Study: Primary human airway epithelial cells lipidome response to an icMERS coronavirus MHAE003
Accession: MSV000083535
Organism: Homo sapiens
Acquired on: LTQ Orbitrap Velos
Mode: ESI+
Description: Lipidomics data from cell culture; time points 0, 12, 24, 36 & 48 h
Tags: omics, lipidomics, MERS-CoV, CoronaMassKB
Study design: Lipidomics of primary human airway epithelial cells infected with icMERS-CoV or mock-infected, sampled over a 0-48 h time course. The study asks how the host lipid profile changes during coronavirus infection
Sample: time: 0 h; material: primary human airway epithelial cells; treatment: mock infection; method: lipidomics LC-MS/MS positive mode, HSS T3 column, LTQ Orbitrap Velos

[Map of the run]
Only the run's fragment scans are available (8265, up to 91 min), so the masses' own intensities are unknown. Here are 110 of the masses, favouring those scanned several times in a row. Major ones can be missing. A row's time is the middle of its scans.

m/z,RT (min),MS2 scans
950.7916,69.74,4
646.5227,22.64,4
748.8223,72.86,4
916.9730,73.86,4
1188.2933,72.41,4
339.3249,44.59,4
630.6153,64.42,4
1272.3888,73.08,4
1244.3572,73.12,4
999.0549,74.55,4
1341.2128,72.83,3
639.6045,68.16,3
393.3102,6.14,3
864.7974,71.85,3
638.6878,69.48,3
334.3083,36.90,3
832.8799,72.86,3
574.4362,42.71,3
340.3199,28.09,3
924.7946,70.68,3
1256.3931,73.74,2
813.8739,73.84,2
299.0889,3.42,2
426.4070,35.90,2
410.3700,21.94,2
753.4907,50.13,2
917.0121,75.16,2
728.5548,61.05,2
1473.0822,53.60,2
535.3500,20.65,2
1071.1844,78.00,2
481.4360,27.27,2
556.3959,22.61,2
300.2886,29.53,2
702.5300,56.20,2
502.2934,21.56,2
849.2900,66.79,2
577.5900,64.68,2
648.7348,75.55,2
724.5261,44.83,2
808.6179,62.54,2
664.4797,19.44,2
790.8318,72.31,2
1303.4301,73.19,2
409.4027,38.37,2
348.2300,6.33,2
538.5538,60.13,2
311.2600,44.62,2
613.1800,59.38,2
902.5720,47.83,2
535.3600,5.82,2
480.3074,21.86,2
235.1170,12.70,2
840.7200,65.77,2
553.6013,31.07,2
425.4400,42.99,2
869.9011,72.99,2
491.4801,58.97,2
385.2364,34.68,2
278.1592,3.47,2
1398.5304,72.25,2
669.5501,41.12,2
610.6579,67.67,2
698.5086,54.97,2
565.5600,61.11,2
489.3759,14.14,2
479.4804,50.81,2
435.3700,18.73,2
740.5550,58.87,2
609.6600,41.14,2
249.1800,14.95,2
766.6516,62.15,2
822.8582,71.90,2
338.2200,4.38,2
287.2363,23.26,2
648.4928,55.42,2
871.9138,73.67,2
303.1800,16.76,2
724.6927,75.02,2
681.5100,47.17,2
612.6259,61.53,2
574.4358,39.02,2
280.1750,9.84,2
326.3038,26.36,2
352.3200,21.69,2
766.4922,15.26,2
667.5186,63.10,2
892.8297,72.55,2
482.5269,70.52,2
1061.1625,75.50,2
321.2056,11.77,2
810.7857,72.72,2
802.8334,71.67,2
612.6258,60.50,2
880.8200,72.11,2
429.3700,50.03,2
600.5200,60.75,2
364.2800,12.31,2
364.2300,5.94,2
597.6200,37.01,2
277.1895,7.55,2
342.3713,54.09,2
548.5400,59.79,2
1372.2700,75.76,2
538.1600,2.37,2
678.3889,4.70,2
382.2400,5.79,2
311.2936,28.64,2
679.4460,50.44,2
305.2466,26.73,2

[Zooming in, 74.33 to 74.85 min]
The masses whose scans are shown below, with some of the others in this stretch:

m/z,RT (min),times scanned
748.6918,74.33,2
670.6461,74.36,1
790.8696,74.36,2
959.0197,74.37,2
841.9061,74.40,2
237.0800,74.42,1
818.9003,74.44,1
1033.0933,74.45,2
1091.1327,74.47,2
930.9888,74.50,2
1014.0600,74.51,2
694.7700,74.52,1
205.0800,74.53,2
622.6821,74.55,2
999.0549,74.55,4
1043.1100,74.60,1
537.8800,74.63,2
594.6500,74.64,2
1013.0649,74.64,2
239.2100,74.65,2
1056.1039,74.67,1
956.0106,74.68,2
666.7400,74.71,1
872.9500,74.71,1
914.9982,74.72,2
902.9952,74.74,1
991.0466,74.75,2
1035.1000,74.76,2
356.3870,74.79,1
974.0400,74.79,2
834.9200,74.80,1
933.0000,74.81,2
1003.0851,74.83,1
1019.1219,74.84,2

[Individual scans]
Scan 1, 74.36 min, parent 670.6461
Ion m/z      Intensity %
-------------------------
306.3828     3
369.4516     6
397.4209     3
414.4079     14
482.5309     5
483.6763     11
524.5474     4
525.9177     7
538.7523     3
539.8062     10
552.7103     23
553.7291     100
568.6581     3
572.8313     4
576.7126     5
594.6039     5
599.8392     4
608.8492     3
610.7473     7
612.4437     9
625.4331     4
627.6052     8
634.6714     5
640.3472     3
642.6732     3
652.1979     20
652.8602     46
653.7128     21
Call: Best ion formula, uncertain: C45H84NO2+. A better scan would help confirm this.

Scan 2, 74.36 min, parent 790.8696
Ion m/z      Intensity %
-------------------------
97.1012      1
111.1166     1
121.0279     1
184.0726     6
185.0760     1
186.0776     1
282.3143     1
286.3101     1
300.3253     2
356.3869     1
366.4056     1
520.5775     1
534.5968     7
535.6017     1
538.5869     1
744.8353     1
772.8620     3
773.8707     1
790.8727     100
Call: Mass differences fit H2O to 772.8620. Low-mass fragments fit 111.1166 C8H15+, 97.1012 C7H13+.

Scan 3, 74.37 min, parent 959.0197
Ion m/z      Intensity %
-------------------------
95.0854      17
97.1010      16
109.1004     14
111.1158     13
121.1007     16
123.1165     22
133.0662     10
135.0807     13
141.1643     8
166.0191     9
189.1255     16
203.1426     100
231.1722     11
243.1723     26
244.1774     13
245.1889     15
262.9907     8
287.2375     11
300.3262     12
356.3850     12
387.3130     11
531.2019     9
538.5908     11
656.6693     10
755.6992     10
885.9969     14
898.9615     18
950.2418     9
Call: Low-mass fragments fit 141.1643 C10H21+, 135.0807 C9H11O+, 123.1165 C9H15+, 121.1007 C9H13+, 111.1158 C8H15+, 109.1004 C8H13+, 97.1010 C7H13+, 95.0854 C7H11+.

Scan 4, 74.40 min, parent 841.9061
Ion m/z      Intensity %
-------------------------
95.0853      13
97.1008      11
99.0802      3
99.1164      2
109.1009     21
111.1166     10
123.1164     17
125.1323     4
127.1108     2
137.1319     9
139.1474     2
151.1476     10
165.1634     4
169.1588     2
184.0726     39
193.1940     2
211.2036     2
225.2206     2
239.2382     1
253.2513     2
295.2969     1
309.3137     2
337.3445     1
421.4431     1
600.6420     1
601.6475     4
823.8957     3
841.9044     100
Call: Low-mass fragments fit 165.1634 C12H21+, 151.1476 C11H19+, 137.1319 C10H17+, 125.1323 C9H17+, 123.1164 C9H15+, 111.1166 C8H15+, 109.1009 C8H13+, 97.1008 C7H13+, 95.0853 C7H11+.

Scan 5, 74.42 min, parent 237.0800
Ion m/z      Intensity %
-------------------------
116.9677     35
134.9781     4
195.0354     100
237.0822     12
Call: Reads as inorganic or metal-containing ion. (p = 0.93)

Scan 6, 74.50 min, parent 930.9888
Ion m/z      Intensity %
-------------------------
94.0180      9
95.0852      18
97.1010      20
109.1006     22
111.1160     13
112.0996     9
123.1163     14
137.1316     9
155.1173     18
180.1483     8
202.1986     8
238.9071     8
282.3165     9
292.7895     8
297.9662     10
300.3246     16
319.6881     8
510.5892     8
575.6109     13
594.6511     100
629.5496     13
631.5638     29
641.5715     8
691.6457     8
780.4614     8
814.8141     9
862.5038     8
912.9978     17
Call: Low-mass fragments fit 137.1316 C10H17+, 123.1163 C9H15+, 111.1160 C8H15+, 109.1006 C8H13+, 97.1010 C7H13+, 95.0852 C7H11+.

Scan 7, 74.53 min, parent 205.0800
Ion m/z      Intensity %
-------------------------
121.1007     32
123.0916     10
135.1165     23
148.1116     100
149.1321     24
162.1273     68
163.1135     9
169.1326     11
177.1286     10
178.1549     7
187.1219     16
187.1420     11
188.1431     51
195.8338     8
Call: Not annotated.

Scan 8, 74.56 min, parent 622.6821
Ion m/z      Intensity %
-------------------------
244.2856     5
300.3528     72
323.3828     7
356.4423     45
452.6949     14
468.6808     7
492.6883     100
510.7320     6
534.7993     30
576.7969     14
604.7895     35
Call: Reads as inorganic or metal-containing ion. (p = 0.65)

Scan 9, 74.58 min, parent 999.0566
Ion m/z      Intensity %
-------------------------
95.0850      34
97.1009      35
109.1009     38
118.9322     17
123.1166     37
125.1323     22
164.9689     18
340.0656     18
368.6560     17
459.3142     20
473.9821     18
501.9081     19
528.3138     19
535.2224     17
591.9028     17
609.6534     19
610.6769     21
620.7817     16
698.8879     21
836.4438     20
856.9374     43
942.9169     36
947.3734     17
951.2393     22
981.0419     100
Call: Low-mass fragments fit 125.1323 C9H17+, 123.1166 C9H15+, 109.1009 C8H13+, 97.1009 C7H13+, 95.0850 C7H11+.

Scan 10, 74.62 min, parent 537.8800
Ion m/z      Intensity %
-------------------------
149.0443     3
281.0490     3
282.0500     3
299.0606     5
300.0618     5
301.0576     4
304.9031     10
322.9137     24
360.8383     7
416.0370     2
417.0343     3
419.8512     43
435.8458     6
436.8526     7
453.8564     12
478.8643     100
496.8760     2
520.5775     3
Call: Reads as inorganic or metal-containing ion. (p = 0.80)

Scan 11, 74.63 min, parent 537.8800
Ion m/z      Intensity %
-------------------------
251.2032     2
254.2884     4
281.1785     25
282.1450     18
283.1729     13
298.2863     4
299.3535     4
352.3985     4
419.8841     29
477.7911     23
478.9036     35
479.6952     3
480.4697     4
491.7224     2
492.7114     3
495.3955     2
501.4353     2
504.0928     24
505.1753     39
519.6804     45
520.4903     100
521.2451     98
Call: Reads as inorganic or metal-containing ion. A better scan would help confirm this. (p = 0.78)

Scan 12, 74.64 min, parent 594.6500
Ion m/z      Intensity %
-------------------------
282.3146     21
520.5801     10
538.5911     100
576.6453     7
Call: Best ion formula, uncertain: C40H84NO+. (p = 0.85). Class: Organonitrogen compounds.
Chance of each structure for C40H83NO [M+H]+: CCCCCCCCCCCCCCCCCC[N+]([O-])(CCCCCCCCCCCCCCCCCC)C(C)(C)C (in silico), p=5% | N-butyl-N-octadecyloctadecan-1-amine oxide, CCCCCCCCCCCCCCCCCC[N+]([O-])(CCCC)CCCCCCCCCCCCCCCCCC, p=5% | none of these, p=90%
Assigned peaks: 576.6453 = C40H82N+ | 538.5911 = C36H76NO+ | 520.5801 = C36H74N+ | 282.3146 = C19H40N+

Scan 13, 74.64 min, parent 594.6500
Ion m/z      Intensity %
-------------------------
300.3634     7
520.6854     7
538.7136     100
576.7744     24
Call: Reads as inorganic or metal-containing ion. (p = 0.65)

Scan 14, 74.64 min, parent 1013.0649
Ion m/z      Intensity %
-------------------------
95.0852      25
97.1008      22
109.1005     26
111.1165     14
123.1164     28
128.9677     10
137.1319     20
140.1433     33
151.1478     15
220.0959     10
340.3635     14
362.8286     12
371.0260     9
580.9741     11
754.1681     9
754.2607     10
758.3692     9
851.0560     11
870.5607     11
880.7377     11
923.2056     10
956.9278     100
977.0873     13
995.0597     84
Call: Mass differences fit H2O to 995.0597, HCl to 977.0873. Low-mass fragments fit 151.1478 C11H19+, 140.1433 C9H18N+, 137.1319 C10H17+, 123.1164 C9H15+, 111.1165 C8H15+, 109.1005 C8H13+, 97.1008 C7H13+, 95.0852 C7H11+.

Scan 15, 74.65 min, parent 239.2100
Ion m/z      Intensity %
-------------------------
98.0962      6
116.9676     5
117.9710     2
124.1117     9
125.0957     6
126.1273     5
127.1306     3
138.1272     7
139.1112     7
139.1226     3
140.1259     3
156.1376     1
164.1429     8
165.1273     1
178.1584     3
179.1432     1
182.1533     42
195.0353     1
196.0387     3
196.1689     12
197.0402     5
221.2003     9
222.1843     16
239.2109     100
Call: C14H27N2O+; most likely C14H26N2O as [M+H]+. No structure assigned. (p = 0.71).
Assigned peaks: 239.2109 = C14H27N2O+ precursor | 222.1843 = C14H24NO+ | 221.2003 = C14H25N2+ | 196.1689 = C12H22NO+ | 182.1533 = C11H20NO+ | 178.1584 = C12H20N+ | 164.1429 = C11H18N+ | 139.1226 = C8H15N2+ | 139.1112 = C9H15O+ | 138.1272 = C9H16N+ | 126.1273 = C8H16N+ | 125.0957 = C8H13O+ | 124.1117 = C8H14N+ | 98.0962 = C6H12N+

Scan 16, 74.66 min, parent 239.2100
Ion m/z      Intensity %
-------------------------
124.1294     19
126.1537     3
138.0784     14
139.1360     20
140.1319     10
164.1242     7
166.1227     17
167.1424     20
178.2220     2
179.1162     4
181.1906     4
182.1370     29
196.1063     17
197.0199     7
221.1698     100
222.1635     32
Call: The ion is C14H27N2O+. A better scan would help confirm this. Some main peaks are unassigned, so the spectrum may be mixed.

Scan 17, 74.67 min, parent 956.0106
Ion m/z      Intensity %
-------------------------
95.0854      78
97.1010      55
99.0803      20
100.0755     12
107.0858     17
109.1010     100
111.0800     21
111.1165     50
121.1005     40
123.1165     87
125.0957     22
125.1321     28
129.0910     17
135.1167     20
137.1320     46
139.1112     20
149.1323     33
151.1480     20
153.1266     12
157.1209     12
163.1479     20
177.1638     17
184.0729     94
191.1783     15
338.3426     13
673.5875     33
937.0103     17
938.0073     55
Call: Low-mass fragments fit 163.1479 C12H19+, 151.1480 C11H19+, 149.1323 C11H17+, 137.1320 C10H17+, 135.1167 C10H15+, 129.0910 C7H13O2+, 125.1321 C9H17+, 123.1165 C9H15+, 121.1005 C9H13+, 111.1165 C8H15+, 109.1010 C8H13+, 107.0858 C8H11+, 97.1010 C7H13+, 95.0854 C7H11+.

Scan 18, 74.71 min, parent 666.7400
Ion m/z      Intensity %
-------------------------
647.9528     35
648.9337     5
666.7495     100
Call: Reads as inorganic or metal-containing ion. A better scan would help confirm this. (p = 0.73)

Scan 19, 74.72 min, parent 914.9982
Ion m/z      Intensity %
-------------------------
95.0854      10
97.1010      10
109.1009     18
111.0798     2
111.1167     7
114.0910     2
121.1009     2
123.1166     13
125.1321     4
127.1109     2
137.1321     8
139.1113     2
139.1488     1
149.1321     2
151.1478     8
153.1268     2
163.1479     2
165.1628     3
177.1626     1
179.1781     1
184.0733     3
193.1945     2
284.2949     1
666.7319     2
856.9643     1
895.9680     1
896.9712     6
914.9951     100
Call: Low-mass fragments fit 165.1628 C12H21+, 163.1479 C12H19+, 151.1478 C11H19+, 149.1321 C11H17+, 139.1488 C10H19+, 137.1321 C10H17+, 125.1321 C9H17+, 123.1166 C9H15+, 121.1009 C9H13+, 111.1167 C8H15+, 109.1009 C8H13+, 97.1010 C7H13+, 95.0854 C7H11+.

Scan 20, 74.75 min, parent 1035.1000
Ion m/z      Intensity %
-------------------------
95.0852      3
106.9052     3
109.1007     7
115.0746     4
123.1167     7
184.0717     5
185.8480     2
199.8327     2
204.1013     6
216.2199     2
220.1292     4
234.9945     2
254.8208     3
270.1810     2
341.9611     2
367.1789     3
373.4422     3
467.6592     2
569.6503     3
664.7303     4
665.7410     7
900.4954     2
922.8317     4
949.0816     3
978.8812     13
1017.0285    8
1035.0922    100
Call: Low-mass fragments fit 123.1167 C9H15+, 109.1007 C8H13+, 95.0852 C7H11+.

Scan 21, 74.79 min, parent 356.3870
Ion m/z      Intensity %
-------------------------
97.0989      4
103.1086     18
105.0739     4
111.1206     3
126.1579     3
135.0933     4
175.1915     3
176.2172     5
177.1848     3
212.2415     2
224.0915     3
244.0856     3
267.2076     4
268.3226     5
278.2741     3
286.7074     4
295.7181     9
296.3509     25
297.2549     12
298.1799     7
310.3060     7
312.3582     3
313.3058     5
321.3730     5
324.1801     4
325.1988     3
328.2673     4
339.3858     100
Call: Best ion formula, uncertain: C23H50NO+. (p = 0.82)

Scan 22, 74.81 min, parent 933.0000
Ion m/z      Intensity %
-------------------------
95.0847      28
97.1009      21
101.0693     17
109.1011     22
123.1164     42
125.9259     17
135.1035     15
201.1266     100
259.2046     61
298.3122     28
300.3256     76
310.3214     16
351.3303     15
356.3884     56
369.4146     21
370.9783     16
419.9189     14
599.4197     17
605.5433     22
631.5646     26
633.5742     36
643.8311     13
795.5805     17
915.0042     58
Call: Low-mass fragments fit 123.1164 C9H15+, 109.1011 C8H13+, 97.1009 C7H13+, 95.0847 C7H11+.

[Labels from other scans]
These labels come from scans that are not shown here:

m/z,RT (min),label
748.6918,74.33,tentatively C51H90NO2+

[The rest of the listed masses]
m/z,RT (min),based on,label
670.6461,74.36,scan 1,tentatively C45H84NO2+
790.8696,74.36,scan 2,unassigned
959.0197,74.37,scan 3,unassigned
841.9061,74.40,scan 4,unassigned
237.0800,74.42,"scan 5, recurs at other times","probably an inorganic or metal-containing ion (perhaps background, or a peak's tail)"
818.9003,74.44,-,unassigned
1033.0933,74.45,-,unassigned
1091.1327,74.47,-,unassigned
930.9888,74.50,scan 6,unassigned
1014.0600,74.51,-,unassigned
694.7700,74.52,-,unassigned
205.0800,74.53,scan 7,unassigned
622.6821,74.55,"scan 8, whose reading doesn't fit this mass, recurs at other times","unassigned (perhaps background, or a peak's tail)"
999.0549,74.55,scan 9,unassigned
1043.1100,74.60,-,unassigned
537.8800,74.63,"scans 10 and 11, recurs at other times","probably an inorganic or metal-containing ion (perhaps background, or a peak's tail)"
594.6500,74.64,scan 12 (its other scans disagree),tentatively C40H84NO+
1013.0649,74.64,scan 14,unassigned
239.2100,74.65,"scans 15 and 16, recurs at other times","probably C14H26N2O [M+H]+ (perhaps background, or a peak's tail)"
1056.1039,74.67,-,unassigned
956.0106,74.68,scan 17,unassigned
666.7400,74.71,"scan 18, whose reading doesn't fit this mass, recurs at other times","unassigned (perhaps background, or a peak's tail)"
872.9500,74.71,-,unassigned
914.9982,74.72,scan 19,unassigned
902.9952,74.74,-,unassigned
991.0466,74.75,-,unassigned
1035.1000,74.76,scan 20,unassigned
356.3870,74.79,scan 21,tentatively C23H50NO+
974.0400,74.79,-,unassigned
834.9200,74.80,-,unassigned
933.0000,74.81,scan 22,unassigned
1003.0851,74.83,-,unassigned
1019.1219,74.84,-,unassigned